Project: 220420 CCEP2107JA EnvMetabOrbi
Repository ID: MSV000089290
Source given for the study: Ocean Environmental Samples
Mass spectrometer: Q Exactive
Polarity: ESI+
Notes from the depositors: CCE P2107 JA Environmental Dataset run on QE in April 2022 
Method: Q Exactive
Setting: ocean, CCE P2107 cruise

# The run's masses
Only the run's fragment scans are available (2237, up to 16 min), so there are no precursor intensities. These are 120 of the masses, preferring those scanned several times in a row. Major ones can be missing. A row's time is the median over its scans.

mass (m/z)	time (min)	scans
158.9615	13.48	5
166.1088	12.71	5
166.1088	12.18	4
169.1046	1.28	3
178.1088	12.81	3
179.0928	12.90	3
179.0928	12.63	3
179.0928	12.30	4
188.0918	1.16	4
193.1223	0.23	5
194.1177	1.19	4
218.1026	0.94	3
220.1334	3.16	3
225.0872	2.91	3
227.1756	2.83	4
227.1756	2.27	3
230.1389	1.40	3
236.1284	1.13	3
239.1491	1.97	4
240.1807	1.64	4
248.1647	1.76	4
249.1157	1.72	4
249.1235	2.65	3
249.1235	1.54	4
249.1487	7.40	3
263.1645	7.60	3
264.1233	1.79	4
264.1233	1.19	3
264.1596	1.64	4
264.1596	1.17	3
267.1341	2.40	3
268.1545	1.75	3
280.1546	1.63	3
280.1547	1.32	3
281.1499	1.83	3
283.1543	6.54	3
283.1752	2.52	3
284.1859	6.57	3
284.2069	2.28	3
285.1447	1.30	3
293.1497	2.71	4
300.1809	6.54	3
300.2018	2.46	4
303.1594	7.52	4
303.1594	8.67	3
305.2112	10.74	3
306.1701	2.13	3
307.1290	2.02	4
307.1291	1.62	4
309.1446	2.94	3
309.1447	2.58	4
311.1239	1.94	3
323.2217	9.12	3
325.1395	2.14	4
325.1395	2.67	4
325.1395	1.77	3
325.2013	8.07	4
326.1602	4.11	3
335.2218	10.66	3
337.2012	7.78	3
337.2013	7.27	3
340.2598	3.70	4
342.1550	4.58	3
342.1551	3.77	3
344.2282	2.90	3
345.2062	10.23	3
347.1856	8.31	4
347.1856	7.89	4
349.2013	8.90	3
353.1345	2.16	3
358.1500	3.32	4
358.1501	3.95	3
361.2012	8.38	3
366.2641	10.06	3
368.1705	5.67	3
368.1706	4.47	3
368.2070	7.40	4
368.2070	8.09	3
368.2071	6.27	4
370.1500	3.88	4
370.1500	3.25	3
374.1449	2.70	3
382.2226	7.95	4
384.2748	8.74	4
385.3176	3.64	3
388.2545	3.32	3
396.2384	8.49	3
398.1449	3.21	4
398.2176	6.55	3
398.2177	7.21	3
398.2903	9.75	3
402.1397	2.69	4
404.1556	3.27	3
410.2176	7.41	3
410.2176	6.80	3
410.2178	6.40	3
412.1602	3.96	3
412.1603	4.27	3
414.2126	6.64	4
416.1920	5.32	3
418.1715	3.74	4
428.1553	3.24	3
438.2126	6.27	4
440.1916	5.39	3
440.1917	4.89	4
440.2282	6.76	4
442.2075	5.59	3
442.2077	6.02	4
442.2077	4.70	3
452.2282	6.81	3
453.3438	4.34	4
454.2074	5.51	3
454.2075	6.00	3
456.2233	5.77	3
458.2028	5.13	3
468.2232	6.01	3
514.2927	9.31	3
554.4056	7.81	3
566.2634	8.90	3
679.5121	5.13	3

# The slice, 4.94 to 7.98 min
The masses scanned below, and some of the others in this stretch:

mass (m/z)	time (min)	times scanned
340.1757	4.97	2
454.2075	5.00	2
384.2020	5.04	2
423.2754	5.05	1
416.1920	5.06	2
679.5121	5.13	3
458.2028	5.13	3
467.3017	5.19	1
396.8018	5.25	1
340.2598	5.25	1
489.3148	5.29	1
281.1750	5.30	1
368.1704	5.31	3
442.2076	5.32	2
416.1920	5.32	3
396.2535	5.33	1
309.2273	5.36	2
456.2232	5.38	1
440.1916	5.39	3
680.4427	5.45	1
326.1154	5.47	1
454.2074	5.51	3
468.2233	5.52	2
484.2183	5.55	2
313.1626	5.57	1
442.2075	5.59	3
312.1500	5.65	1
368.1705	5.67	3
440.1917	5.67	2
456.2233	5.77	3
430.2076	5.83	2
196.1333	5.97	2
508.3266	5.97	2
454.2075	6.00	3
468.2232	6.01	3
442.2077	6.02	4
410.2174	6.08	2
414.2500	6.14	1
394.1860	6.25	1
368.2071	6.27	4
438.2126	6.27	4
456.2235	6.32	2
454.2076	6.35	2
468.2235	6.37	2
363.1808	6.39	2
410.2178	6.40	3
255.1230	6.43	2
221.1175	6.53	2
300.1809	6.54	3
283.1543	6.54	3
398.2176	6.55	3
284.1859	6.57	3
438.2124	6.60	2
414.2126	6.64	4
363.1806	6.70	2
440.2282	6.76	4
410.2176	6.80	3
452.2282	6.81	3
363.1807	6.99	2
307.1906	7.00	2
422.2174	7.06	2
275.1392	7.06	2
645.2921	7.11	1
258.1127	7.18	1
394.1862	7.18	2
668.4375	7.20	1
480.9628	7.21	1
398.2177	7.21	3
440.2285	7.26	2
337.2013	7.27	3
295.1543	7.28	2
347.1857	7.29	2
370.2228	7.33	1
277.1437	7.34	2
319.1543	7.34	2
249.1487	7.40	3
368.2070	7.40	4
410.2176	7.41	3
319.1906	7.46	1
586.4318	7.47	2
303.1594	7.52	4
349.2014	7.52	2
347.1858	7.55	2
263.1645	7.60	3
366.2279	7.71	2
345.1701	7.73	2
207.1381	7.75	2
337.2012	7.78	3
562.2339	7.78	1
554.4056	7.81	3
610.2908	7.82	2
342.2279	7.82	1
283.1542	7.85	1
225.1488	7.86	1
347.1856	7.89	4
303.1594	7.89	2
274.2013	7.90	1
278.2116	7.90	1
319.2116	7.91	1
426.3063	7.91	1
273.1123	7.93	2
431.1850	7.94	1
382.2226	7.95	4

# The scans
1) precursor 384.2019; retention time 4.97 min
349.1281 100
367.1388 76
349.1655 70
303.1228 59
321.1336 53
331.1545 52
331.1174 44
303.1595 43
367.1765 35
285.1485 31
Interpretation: Ion C19H30NO7+, likely [M+NH4]+ of C19H26O7; structure open.
Fragment ions:
- 367.1765 C19H27O7+ (loss of NH3)
- 349.1655 C19H25O6+ (loss of H2O + NH3)
- 331.1545 C19H23O5+ (loss of 2 H2O + NH3)
- 321.1336 C17H21O6+
- 303.1595 C18H23O4+
- 303.1228 C17H19O5+
- 285.1485 C18H21O3+

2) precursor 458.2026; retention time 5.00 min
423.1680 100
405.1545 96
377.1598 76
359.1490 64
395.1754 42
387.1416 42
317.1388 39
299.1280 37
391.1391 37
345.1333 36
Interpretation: Composition C21H32NO10+; not identified further.
Fragment ions:
- 405.1545 C21H25O8+ (loss of 2 H2O + NH3)
- 391.1391 C20H23O8+
- 377.1598 C20H25O7+
- 359.1490 C20H23O6+
- 345.1333 C19H21O6+
- 317.1388 C18H21O5+
- 299.1280 C18H19O4+

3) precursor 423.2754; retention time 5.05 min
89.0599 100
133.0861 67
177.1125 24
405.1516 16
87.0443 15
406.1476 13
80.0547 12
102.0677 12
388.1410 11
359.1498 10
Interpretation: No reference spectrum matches. Candidate ion formulas, none certain: C24H39O6+, score 0.13. By mass alone: 89.0599 C4H9O2+, 87.0443 C4H7O2+. Commonly read as 89.0599 (polyethylene glycol unit), though other structures fit.

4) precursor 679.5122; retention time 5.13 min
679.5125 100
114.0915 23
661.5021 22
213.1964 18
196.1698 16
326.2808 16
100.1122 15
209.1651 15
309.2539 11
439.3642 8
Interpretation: Ion C36H67N6O6+, likely [M+H]+ of C36H66N6O6; structure open.
Fragment ions:
- 679.5125 C36H67N6O6+ (precursor)
- 661.5021 C36H65N6O5+ (loss of H2O)
- 439.3642 C24H47N4O3+
- 326.2808 C18H36N3O2+
- 309.2539 C18H33N2O2+
- 213.1964 C12H25N2O+
- 209.1651 C12H21N2O+
- 196.1698 C12H22NO+
- 114.0915 C6H12NO+
- 100.1122 C6H14N+

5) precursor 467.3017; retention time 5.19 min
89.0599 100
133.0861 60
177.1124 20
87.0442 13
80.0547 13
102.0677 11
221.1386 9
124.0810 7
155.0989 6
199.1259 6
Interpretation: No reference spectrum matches. No confident formula. By mass alone: 89.0599 C4H9O2+, 87.0442 C4H7O2+. Commonly read as 89.0599 (polyethylene glycol unit), though other structures fit.

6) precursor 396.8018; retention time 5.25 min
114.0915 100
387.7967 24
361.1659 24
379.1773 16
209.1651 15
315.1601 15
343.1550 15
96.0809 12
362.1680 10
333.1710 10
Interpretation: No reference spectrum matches. No confident formula. By mass alone: 114.0915 C6H12NO+, 96.0809 C6H10N+.

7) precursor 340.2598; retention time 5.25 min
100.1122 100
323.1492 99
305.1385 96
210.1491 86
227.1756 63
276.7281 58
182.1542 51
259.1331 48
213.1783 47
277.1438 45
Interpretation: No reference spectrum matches. No confident formula. By mass alone: 100.1122 C6H14N+.

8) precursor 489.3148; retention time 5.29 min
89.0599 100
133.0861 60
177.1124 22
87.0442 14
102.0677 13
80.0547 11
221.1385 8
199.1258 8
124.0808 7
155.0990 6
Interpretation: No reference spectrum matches. No confident formula. By mass alone: 89.0599 C4H9O2+, 87.0442 C4H7O2+. Commonly read as 89.0599 (polyethylene glycol unit), though other structures fit.

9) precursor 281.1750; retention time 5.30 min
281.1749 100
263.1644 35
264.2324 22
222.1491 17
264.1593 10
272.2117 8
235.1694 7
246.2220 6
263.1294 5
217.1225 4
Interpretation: Ion C16H25O4+, likely [M+H]+ of C16H24O4; structure open.

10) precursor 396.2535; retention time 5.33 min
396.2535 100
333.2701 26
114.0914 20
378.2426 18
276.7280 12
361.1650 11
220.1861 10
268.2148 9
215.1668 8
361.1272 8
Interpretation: Tentative composition C25H34NO3+.

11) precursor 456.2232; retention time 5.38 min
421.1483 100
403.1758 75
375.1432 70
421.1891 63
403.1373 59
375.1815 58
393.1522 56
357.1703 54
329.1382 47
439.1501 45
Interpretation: Ion C22H34NO9+, likely [M+NH4]+ of C22H30O9; structure open.
Fragment ions:
- 403.1758 C22H27O7+ (loss of 2 H2O + NH3)
- 375.1815 C21H27O6+
- 375.1432 C20H23O7+
- 357.1703 C21H25O5+
- 329.1382 C19H21O5+

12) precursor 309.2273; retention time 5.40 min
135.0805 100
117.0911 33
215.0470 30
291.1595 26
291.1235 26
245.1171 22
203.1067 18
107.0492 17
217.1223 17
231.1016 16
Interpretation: Tentative composition C15H33O6+. This scan alone may not settle the call. Much of the strong signal is not assigned to this ion.

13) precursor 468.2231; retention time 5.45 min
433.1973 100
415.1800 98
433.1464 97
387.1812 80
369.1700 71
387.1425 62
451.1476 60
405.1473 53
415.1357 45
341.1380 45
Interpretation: Ion C23H34NO9+, likely [M+NH4]+ of C23H30O9; structure open.

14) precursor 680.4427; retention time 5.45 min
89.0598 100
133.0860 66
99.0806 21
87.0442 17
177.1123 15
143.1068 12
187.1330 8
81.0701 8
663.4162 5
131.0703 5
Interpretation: [M+NH4]+ of C30H62O15; a weak lead is OCCOCCOCCOCCOCCOCCOCCCCOCCOCCOCCOCCOCCOCCOCCO or something close to it.
Fragment ions:
- 663.4162 C30H63O15+ (loss of NH3)
- 187.1330 C10H19O3+
- 177.1123 C8H17O4+
- 143.1068 C8H15O2+
- 131.0703 C6H11O3+
- 99.0806 C6H11O+
- 89.0598 C4H9O2+
- 87.0442 C4H7O2+
- 81.0701 C6H9+

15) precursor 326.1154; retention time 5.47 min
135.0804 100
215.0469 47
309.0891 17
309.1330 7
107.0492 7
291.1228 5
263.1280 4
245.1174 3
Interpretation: [M+NH4]+ of C15H17O5P; best candidate, uncertain: CC(C)(c1ccc(O)cc1)c1ccc(OP(=O)(O)O)cc1.
Fragment ions:
- 309.0891 C15H18O5P+ (loss of NH3)
- 215.0469 C9H12O4P+ (loss of C6H9NO)
- 107.0492 C7H7O+
Candidates for C15H17O5P [M+NH4]+, with the chance of each:
- CC(C)(c1ccc(O)cc1)c1ccc(OP(=O)(O)O)cc1, p=0.53
- other, p=0.47

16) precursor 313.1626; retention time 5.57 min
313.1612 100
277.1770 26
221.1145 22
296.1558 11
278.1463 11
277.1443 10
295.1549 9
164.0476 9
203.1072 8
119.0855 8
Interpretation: Ion C14H26NaO6+, likely [M+Na]+ of C14H26O6; structure open. Another ion of the same compound would help confirm this.
Fragment ions:
- 313.1612 C14H26NaO6+ (precursor)
- 221.1145 C11H18NaO3+ (loss of C3H8O3)
- 203.1072 C13H15O2+
- 119.0855 C9H11+

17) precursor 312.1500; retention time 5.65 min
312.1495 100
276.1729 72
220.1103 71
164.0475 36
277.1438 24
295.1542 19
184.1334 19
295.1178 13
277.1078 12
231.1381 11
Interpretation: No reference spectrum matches. No confident formula. Mass differences fit HCl to 276.1729.

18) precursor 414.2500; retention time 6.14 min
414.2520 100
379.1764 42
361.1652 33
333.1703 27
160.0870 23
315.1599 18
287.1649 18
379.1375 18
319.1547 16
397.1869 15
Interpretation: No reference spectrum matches. No confident formula. By mass alone: 160.0870 C9H10N3+.

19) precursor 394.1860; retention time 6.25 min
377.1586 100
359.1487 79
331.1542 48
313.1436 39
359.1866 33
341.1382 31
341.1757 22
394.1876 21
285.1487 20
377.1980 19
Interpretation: Ion C20H28NO7+, likely [M+NH4]+ of C20H24O7; structure open.
Fragment ions:
- 394.1876 C20H28NO7+ (precursor)
- 359.1487 C20H23O6+ (loss of H2O + NH3)
- 341.1382 C20H21O5+ (loss of 2 H2O + NH3)
- 331.1542 C19H23O5+ (loss of CH5NO2)
- 313.1436 C19H21O4+
- 285.1487 C18H21O3+ (loss of C2H7NO4)

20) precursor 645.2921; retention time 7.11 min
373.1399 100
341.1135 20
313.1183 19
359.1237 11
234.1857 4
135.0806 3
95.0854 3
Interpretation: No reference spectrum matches. Candidate ion formulas, none certain: C35H41N4O8+, score 0.16.

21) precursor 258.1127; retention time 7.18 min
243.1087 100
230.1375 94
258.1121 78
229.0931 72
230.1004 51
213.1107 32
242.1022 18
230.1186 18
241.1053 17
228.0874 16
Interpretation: Tentative composition C15H16NO3+. Another ion of the same compound would help confirm this. Much of the strong signal is not assigned to this ion.

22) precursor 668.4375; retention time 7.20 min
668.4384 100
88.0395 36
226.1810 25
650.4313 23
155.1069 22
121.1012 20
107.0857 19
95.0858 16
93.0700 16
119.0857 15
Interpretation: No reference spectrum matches. No confident formula. By mass alone: 155.1069 C9H15O2+, 119.0857 C9H11+, 107.0857 C8H11+, 95.0858 C7H11+, 93.0700 C7H9+, 88.0395 C3H6NO2+.

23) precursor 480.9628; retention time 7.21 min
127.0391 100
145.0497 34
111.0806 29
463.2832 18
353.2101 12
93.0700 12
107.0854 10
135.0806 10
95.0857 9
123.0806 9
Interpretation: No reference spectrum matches. No confident formula. By mass alone: 145.0497 C6H9O4+, 127.0391 C6H7O3+, 123.0806 C8H11O+, 111.0806 C7H11O+, 107.0854 C8H11+, 95.0857 C7H11+, 93.0700 C7H9+.

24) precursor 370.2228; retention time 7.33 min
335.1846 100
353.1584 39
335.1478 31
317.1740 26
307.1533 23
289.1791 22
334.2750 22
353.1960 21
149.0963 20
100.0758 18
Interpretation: Ion C19H32NO6+, likely [M+NH4]+ of C19H28O6; structure open.

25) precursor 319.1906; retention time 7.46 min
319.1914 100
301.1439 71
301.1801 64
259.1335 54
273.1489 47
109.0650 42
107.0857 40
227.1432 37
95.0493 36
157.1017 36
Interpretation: Composition C19H27O4+; not identified further.
Fragment ions:
- 319.1914 C19H27O4+ (precursor)
- 301.1801 C19H25O3+ (loss of H2O)
- 273.1489 C17H21O3+ (loss of C2H6O)
- 259.1335 C16H19O3+ (loss of C3H8O)
- 227.1432 C16H19O+ (loss of C3H8O3)
- 157.1017 C12H13+ (loss of C7H14O4)
- 109.0650 C7H9O+
- 107.0857 C8H11+
- 95.0493 C6H7O+

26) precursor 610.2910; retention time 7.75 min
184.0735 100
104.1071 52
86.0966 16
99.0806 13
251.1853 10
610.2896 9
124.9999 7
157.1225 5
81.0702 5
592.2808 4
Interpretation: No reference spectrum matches. No confident formula. By mass alone: 157.1225 C9H17O2+, 104.1071 C5H14NO+, 99.0806 C6H11O+, 86.0966 C5H12N+. Commonly read as 104.1071 (choline), though other structures fit.

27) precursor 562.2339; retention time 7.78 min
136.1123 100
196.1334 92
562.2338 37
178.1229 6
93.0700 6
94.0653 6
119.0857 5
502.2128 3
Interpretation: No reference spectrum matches. Candidate ion formulas, none certain: C21H40NO16+, score 0.61; C34H32N3O5+, score 0.17. If C21H40NO16+: fragments: 196.1334 C11H18NO2+, 178.1229 C11H16NO+, 136.1123 C9H14N+, 119.0857 C9H11+, 94.0653 C6H8N+, 93.0700 C7H9+.

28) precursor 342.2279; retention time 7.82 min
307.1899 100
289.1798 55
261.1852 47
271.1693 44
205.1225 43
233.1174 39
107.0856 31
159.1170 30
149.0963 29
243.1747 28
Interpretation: Ion C18H32NO5+, likely [M+NH4]+ of C18H28O5; structure open.
Fragment ions:
- 307.1899 C18H27O4+ (loss of H2O + NH3)
- 289.1798 C18H25O3+ (loss of 2 H2O + NH3)
- 271.1693 C18H23O2+
- 261.1852 C17H25O2+
- 243.1747 C17H23O+
- 159.1170 C12H15+
- 149.0963 C10H13O+ (loss of C8H19NO4)
- 107.0856 C8H11+

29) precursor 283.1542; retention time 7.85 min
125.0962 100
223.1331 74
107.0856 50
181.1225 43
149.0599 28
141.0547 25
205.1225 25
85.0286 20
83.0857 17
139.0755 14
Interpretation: Ion C15H23O5+, likely [M+H]+ of C15H22O5; structure open.
Fragment ions:
- 223.1331 C13H19O3+ (loss of C2H4O2)
- 205.1225 C13H17O2+ (loss of C2H6O3)
- 181.1225 C11H17O2+ (loss of C4H6O3)
- 149.0599 C9H9O2+ (loss of C6H14O3)
- 141.0547 C7H9O3+ (loss of C8H14O2)
- 139.0755 C8H11O2+ (loss of C7H12O3)
- 125.0962 C8H13O+ (loss of C7H10O4)
- 107.0856 C8H11+ (loss of C7H12O5)
- 85.0286 C4H5O2+ (loss of C11H18O3)
- 83.0857 C6H11+

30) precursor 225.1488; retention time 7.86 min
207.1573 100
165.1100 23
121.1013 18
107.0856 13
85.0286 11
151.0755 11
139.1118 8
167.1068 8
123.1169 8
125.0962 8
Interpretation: Ion C13H21O3+, likely [M+H]+ of C13H20O3; structure open.

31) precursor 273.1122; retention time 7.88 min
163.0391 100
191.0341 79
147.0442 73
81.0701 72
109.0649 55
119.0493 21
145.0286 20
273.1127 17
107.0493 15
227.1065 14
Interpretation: Composition C16H17O4+; not identified further.
Fragment ions:
- 273.1127 C16H17O4+ (precursor)
- 227.1065 C15H15O2+ (loss of CH2O2)
- 191.0341 C10H7O4+ (loss of C6H10)
- 163.0391 C9H7O3+ (loss of C7H10O)
- 147.0442 C9H7O2+ (loss of C7H10O2)
- 145.0286 C9H5O2+ (loss of C7H12O2)
- 119.0493 C8H7O+ (loss of C8H10O3)
- 109.0649 C7H9O+ (loss of C9H8O3)
- 107.0493 C7H7O+ (loss of C9H10O3)
- 81.0701 C6H9+ (loss of C10H8O4)

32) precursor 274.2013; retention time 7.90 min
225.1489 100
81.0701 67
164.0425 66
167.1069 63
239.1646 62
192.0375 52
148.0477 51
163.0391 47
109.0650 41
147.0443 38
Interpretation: Ion C14H28NO4+, likely [M+NH4]+ of C14H24O4; structure open.
Fragment ions:
- 239.1646 C14H23O3+ (loss of H2O + NH3)
- 225.1489 C13H21O3+
- 109.0650 C7H9O+
- 81.0701 C6H9+ (loss of C8H19NO4)

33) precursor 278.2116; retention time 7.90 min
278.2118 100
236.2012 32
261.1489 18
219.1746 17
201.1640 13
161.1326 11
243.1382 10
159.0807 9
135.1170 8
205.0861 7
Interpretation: Ion C17H28NO2+, likely [M+H]+ of C17H27NO2; structure open.
Fragment ions:
- 278.2118 C17H28NO2+ (precursor)
- 236.2012 C15H26NO+ (loss of C2H2O)
- 219.1746 C15H23O+ (loss of C2H5NO)
- 201.1640 C15H21+ (loss of C2H7NO2)
- 161.1326 C12H17+ (loss of C5H11NO2)
- 135.1170 C10H15+ (loss of C7H13NO2)

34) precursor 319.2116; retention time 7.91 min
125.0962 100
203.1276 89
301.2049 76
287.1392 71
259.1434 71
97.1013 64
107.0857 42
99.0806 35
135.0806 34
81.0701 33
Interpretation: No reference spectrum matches. No confident formula. By mass alone: 125.0962 C8H13O+, 107.0857 C8H11+, 99.0806 C6H11O+, 97.1013 C7H13+, 81.0701 C6H9+.

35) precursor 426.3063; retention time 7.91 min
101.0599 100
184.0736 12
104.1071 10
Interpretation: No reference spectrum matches. Candidate ion formulas, none certain: C20H44NO8+, score 0.79. By mass alone: 104.1071 C5H14NO+, 101.0599 C5H9O2+.

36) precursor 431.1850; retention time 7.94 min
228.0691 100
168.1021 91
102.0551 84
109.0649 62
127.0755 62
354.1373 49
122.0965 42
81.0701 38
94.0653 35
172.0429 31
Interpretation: Tentative composition C19H31N2O7S+.
Fragment ions:
- 354.1373 C17H24NO5S+ (loss of C2H7NO2)
- 228.0691 C10H14NO3S+
- 172.0429 C7H10NO2S+
- 168.1021 C9H14NO2+
- 127.0755 C7H11O2+
- 122.0965 C8H12N+
- 109.0649 C7H9O+
- 102.0551 C4H8NO2+
- 94.0653 C6H8N+
- 81.0701 C6H9+

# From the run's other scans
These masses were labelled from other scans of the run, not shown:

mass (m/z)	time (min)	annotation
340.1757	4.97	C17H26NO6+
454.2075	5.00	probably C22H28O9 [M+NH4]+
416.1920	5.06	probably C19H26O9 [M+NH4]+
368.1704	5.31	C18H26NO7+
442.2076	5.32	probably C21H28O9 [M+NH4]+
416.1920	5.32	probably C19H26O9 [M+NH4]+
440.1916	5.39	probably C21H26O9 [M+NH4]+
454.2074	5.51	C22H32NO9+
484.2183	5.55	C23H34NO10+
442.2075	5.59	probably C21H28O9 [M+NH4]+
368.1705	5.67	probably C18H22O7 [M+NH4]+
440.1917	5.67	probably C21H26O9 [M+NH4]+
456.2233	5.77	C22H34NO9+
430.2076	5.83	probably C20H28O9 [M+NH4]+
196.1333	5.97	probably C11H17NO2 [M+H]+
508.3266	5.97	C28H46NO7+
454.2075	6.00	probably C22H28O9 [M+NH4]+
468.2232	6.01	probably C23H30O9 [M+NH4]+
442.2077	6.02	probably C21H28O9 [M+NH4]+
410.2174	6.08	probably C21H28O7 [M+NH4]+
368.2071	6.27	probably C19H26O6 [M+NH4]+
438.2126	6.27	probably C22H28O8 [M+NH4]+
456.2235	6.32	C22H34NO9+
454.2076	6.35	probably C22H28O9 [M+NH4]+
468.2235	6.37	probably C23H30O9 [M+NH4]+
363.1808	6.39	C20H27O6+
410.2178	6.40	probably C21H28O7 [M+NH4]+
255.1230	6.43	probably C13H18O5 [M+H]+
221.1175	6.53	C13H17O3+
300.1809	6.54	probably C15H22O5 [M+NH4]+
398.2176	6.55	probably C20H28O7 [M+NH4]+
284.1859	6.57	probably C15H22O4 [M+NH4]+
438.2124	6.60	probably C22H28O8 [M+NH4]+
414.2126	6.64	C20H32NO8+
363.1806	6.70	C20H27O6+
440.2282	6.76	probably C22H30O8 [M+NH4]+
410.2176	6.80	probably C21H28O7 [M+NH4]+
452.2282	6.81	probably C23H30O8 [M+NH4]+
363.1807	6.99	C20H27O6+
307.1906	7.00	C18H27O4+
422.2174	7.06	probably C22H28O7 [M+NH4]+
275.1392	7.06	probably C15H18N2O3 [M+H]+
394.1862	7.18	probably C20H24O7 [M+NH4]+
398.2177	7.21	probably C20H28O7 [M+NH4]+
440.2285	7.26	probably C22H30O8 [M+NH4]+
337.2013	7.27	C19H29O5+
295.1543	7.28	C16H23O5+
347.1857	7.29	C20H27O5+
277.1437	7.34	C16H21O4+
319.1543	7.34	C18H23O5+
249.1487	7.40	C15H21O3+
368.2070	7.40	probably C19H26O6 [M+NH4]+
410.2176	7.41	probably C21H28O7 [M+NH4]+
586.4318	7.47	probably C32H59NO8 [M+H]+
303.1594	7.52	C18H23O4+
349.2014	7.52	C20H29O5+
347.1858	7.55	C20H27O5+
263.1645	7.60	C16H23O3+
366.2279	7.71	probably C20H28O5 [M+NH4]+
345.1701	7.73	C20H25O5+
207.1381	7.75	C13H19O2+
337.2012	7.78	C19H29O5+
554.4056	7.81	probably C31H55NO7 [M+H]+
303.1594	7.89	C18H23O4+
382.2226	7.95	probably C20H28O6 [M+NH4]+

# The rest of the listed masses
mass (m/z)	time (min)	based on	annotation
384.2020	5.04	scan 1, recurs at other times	probably C19H26O7 [M+NH4]+ (perhaps background, or a peak's tail)
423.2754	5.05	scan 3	unassigned
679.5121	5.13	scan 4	probably C36H66N6O6 [M+H]+
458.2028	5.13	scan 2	C21H32NO10+
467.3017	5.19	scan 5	unassigned
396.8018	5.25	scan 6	unassigned
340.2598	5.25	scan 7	unassigned
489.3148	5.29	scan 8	unassigned
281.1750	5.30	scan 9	probably C16H24O4 [M+H]+
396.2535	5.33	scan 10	tentatively C25H34NO3+
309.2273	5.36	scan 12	tentatively C15H33O6+ (the spectrum may be mixed)
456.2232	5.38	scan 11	probably C22H30O9 [M+NH4]+
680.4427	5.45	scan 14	tentatively OCCOCCOCCOCCOCCOCCOCCCCOCCOCCOCCOCCOCCOCCOCCO or an isomer, C30H62O15 [M+NH4]+, usually a lab contaminant
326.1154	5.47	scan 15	tentatively CC(C)(c1ccc(O)cc1)c1ccc(OP(=O)(O)O)cc1, C15H17O5P [M+NH4]+
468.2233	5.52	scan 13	probably C23H30O9 [M+NH4]+
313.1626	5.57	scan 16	probably C14H26O6 [M+Na]+
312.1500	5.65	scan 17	unassigned
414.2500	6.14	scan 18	unassigned
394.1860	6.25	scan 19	probably C20H24O7 [M+NH4]+
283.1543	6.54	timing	probably [M+H]+ of the molecule that gives 300.1809 (C15H22O5)
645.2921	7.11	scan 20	unassigned
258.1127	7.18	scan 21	tentatively C15H16NO3+ (the spectrum may be mixed)
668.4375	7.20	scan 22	unassigned
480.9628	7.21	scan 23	unassigned
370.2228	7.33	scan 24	probably C19H28O6 [M+NH4]+
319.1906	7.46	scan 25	C19H27O4+
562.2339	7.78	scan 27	unassigned
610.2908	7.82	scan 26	unassigned
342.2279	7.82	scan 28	probably C18H28O5 [M+NH4]+
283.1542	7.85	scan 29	probably C15H22O5 [M+H]+
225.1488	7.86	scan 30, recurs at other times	probably C13H20O3 [M+H]+ (perhaps background, or a peak's tail)
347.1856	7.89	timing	probably [M+H-H2O]+ of the molecule that gives 382.2226 (C20H28O6)
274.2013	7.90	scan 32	probably C14H24O4 [M+NH4]+
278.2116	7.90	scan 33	probably C17H27NO2 [M+H]+
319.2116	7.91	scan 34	unassigned
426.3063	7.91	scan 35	unassigned
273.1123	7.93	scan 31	C16H17O4+
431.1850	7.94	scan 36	tentatively C19H31N2O7S+

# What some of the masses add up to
- At 6.54 min, 2 masses probably come from one molecule, C15H22O5: 300.1809 [M+NH4]+ and 283.1543 [M+H]+.
- At 7.95 min, 2 masses probably come from one molecule, C20H28O6: 382.2226 [M+NH4]+ and 347.1856 [M+H-H2O]+.